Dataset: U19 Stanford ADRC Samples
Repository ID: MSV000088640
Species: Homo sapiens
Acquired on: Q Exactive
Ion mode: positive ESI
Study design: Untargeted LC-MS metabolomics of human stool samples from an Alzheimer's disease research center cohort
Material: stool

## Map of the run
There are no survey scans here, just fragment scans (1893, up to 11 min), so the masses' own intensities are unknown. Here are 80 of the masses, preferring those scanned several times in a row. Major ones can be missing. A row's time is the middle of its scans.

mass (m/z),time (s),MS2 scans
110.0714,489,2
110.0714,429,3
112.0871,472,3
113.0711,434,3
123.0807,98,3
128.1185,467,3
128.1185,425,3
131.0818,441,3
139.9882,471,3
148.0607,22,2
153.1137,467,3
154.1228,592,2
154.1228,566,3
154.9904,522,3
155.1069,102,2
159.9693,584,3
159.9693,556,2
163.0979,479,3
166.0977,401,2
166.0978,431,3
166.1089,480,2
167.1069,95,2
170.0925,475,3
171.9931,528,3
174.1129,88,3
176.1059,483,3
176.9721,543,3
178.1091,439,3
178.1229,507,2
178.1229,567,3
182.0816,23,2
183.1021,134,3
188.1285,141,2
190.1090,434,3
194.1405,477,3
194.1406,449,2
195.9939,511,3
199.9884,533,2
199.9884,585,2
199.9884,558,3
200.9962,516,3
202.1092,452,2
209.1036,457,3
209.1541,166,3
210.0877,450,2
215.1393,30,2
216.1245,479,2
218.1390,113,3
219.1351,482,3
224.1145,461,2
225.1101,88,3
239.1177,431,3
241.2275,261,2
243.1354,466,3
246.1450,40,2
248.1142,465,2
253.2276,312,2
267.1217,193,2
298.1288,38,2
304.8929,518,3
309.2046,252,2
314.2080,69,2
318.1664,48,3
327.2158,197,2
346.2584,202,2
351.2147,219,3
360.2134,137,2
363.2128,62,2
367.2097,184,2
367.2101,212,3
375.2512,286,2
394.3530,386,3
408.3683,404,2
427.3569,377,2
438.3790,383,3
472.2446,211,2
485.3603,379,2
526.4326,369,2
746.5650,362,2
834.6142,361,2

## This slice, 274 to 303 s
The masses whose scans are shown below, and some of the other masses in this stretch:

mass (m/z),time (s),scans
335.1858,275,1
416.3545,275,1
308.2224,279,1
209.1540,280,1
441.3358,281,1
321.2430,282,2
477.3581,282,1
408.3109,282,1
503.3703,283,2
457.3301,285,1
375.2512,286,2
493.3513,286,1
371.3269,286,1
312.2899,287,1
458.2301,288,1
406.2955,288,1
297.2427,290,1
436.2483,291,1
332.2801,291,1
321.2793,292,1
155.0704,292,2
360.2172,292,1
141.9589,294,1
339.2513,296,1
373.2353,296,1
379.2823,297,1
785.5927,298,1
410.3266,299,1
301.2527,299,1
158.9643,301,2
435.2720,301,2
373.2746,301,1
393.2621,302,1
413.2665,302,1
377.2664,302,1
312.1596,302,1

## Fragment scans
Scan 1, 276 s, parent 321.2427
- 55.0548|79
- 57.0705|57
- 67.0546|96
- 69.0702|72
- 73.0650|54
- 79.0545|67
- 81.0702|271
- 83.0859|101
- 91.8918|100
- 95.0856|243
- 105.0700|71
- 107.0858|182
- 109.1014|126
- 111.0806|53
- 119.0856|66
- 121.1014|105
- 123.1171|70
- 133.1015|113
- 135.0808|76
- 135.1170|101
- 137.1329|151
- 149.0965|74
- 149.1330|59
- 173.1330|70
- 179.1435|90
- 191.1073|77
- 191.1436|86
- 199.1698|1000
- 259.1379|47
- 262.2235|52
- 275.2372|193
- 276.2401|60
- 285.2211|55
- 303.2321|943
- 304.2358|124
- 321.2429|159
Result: Peaks explained: 303.2321 C20H31O2+, 199.1698 C12H23O2+, 81.0702 C6H9+. Ion formula C20H33O3+; adduct and structure open.

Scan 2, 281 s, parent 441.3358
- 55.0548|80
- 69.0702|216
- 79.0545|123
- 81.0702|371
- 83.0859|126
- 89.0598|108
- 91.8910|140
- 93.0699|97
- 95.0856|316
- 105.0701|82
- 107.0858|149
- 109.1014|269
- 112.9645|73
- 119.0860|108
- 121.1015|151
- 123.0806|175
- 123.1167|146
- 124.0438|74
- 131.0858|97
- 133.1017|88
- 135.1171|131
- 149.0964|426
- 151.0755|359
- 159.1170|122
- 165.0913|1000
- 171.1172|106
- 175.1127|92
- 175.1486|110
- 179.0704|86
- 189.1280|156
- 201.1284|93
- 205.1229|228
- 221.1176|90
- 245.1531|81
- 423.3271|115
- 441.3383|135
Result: Ion formula C29H45O3+; adduct and structure open.

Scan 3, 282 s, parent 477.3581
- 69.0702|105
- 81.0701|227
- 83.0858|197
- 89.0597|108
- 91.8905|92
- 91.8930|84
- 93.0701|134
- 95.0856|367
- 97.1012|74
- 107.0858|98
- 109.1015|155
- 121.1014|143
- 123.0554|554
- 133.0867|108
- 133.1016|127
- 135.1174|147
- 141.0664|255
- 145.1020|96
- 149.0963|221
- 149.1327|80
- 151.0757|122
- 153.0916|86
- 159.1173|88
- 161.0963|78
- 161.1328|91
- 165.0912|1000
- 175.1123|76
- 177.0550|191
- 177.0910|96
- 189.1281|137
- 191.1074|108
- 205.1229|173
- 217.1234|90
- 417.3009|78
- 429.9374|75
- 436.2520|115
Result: Peaks explained: 165.0912 C10H13O2+, 149.0963 C10H13O+, 95.0856 C7H11+, 81.0701 C6H9+. Best ion formula, uncertain: C29H49O5+.

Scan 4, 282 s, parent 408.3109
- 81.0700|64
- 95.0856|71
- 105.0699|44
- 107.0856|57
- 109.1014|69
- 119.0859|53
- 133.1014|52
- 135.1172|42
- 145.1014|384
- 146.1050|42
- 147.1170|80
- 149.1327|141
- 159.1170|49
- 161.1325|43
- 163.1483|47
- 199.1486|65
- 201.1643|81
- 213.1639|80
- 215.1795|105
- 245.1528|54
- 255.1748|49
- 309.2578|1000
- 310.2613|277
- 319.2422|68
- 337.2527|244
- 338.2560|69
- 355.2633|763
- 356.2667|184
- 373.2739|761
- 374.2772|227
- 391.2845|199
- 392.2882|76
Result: Peaks explained: 373.2739 C24H37O3+, 355.2633 C24H35O2+, 309.2578 C23H33+, 145.1014 C11H13+. Tentative: 12-Ketolithocholic acid (C24H38O4, [M+NH4]+), C1C(O)CCC2(C)C1CCC1C2CC(=O)C2(C)C(C(C)CCC(=O)O)CCC12, or a close isomer.

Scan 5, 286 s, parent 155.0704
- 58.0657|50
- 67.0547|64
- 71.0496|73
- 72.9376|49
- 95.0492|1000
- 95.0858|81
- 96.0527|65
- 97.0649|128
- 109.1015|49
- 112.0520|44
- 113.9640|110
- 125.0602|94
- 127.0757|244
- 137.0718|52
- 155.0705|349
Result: Peaks explained: 127.0757 C7H11O2+, 95.0492 C6H7O+. Ion formula C8H11O3+; adduct and structure open.

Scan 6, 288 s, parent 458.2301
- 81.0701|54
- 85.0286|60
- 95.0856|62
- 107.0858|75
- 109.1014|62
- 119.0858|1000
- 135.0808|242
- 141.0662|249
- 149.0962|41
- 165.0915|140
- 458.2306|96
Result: Likely formula C27H33NO4 ([M+Na]+, ion C27H33NNaO4+). Another ion of the same compound would help confirm this.

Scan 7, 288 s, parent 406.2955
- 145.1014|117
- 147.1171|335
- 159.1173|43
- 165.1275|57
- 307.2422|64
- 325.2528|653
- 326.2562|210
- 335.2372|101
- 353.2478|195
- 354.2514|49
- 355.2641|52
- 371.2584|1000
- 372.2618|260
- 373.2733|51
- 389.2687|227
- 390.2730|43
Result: Peaks explained: 389.2687 C24H37O4+, 371.2584 C24H35O3+, 325.2528 C23H33O+, 147.1171 C11H15+. Ion formula C24H40NO4+; adduct and structure open.

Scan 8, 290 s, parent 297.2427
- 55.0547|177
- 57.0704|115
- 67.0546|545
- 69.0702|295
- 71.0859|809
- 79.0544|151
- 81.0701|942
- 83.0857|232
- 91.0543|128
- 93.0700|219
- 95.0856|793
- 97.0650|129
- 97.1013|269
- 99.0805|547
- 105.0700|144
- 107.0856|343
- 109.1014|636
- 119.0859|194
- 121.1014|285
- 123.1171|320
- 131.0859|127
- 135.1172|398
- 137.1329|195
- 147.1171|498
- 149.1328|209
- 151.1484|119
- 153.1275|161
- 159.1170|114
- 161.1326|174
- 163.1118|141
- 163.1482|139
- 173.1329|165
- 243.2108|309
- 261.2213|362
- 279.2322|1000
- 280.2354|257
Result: Assigned product ions: 279.2322 C18H31O2+, 81.0701 C6H9+. Ion formula C18H33O3+; adduct and structure open.

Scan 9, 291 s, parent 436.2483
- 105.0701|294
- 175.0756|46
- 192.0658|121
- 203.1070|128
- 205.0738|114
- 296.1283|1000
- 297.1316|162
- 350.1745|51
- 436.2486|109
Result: Elutes with scan 6, and the two masses fit one molecule, C27H33NO4, as [M+Na]+ there and [M+H]+ here. The ion is then C27H34NO4+.

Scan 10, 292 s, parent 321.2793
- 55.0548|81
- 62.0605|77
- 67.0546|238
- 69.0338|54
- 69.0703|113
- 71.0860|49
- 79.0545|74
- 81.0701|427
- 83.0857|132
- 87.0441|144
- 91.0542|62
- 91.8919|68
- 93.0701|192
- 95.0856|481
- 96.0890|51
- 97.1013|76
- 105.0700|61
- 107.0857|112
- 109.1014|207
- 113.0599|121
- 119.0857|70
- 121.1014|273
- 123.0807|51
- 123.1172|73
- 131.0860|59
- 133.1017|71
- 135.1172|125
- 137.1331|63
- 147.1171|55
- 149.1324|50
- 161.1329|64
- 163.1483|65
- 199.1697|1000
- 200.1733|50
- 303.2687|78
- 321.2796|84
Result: Ion formula C21H37O2+; adduct and structure open.

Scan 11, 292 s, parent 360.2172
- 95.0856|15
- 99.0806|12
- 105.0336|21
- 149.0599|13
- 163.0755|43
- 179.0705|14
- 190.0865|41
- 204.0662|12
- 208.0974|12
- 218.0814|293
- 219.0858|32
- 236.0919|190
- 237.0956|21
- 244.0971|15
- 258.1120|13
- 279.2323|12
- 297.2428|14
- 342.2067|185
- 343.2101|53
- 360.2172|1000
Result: Fragments: 342.2067 C21H28NO3+, 236.0919 C12H14NO4+, 218.0814 C12H12NO3+. Ion formula C21H30NO4+; adduct and structure open.

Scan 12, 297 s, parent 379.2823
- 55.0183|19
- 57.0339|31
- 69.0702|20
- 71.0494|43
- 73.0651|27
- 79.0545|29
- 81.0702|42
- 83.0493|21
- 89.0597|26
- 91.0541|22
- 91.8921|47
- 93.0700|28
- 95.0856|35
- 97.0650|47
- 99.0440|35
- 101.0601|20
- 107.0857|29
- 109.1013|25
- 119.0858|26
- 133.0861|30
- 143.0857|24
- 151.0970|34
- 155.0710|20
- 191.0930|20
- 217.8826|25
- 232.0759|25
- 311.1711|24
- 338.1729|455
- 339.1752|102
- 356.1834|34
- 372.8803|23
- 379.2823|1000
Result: Small ions: 99.0440 C5H7O2+, 97.0650 C6H9O+, 95.0856 C7H11+, 81.0702 C6H9+, 71.0494 C4H7O+.

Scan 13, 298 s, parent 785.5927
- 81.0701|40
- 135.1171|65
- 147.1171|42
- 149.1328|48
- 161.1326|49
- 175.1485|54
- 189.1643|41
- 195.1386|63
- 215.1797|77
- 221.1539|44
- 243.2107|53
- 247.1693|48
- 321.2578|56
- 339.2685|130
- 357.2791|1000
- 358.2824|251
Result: Ion formula C48H81O8+; adduct and structure open.

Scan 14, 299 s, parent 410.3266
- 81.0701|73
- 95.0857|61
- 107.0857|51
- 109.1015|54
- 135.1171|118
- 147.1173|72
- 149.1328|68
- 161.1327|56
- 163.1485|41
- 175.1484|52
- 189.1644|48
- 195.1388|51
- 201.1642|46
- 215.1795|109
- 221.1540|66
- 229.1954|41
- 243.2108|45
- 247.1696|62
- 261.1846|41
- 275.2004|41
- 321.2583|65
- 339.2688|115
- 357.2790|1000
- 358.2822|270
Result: [M+NH4]+, C24H40O4, CC(CCC(=O)O)C1CCC2C3CCC4CC(O)CCC4(C)C3CC(O)C12C, Deoxycholic acid [level 2] Could also be ChenoDeoxyCholic acid (CC(CCC(=O)O)C1CCC2C3C(O)CC4CC(O)CCC4(C)C3CCC12C).

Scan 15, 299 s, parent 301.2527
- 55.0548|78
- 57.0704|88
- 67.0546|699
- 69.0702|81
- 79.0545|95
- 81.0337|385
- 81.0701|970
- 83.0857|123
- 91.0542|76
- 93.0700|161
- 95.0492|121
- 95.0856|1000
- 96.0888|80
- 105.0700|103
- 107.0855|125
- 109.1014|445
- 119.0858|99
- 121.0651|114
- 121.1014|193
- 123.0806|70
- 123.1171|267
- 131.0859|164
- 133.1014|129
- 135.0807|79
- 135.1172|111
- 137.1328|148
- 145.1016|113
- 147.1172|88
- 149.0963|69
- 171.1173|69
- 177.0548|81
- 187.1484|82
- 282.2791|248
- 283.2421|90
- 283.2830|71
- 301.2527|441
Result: Fragments: 109.1014 C8H13+, 95.0856 C7H11+, 81.0701 C6H9+, 67.0546 C5H7+. Ion formula C21H33O+; adduct and structure open.

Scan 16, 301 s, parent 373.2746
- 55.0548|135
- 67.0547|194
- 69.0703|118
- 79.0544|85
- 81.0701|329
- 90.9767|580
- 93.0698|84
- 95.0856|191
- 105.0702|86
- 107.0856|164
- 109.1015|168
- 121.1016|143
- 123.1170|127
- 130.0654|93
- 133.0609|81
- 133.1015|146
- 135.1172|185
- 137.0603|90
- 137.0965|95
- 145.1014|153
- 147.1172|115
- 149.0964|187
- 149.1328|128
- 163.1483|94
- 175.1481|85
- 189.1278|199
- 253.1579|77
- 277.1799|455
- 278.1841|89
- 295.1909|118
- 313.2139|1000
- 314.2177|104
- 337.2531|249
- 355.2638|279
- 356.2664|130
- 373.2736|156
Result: Fragment formulas: 277.1799 C17H25O3+, 81.0701 C6H9+. Best ion formula, uncertain: C24H37O3+. May be an in-source fragment.

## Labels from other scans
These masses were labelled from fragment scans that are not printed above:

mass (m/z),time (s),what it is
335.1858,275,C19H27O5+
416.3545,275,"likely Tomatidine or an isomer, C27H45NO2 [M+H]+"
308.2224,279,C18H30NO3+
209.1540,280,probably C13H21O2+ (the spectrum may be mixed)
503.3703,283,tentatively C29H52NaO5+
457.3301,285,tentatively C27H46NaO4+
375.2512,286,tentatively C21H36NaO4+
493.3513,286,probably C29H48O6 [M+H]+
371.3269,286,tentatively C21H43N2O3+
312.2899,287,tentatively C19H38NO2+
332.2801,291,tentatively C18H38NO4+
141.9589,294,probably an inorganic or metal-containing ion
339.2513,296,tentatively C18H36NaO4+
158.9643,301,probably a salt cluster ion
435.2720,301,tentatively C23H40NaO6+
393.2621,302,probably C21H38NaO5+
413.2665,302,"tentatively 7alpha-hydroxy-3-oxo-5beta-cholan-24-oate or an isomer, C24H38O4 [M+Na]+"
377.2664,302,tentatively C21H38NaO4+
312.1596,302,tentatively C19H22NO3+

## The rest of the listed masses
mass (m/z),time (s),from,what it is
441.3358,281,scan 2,C29H45O3+
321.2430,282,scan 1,C20H33O3+
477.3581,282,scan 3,tentatively C29H49O5+
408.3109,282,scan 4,"tentatively 12-Ketolithocholic acid or an isomer, C24H38O4 [M+NH4]+"
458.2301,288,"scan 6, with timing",probably [M+Na]+ of the molecule that gives 436.2483 (C27H33NO4)
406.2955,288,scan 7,C24H40NO4+
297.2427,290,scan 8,C18H33O3+
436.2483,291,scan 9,probably C27H33NO4 [M+H]+
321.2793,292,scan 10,C21H37O2+
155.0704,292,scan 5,C8H11O3+
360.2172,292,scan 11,C21H30NO4+
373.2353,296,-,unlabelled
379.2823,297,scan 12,unlabelled
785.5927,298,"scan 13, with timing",probably [2M+H]+ of the molecule that gives 410.3266 (putatively Deoxycholic acid or an isomer)
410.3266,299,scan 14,"putatively Deoxycholic acid or an isomer, C24H40O4 [M+NH4]+"
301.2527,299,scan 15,C21H33O+
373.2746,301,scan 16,tentatively C24H37O3+

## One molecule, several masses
- At 291 s, 2 masses probably come from one molecule, C27H33NO4: 436.2483 [M+H]+ and 458.2301 [M+Na]+.
- At 299 s, 2 masses probably come from one molecule, putatively Deoxycholic acid or an isomer (C24H40O4): 410.3266 [M+NH4]+ and 785.5927 [2M+H]+.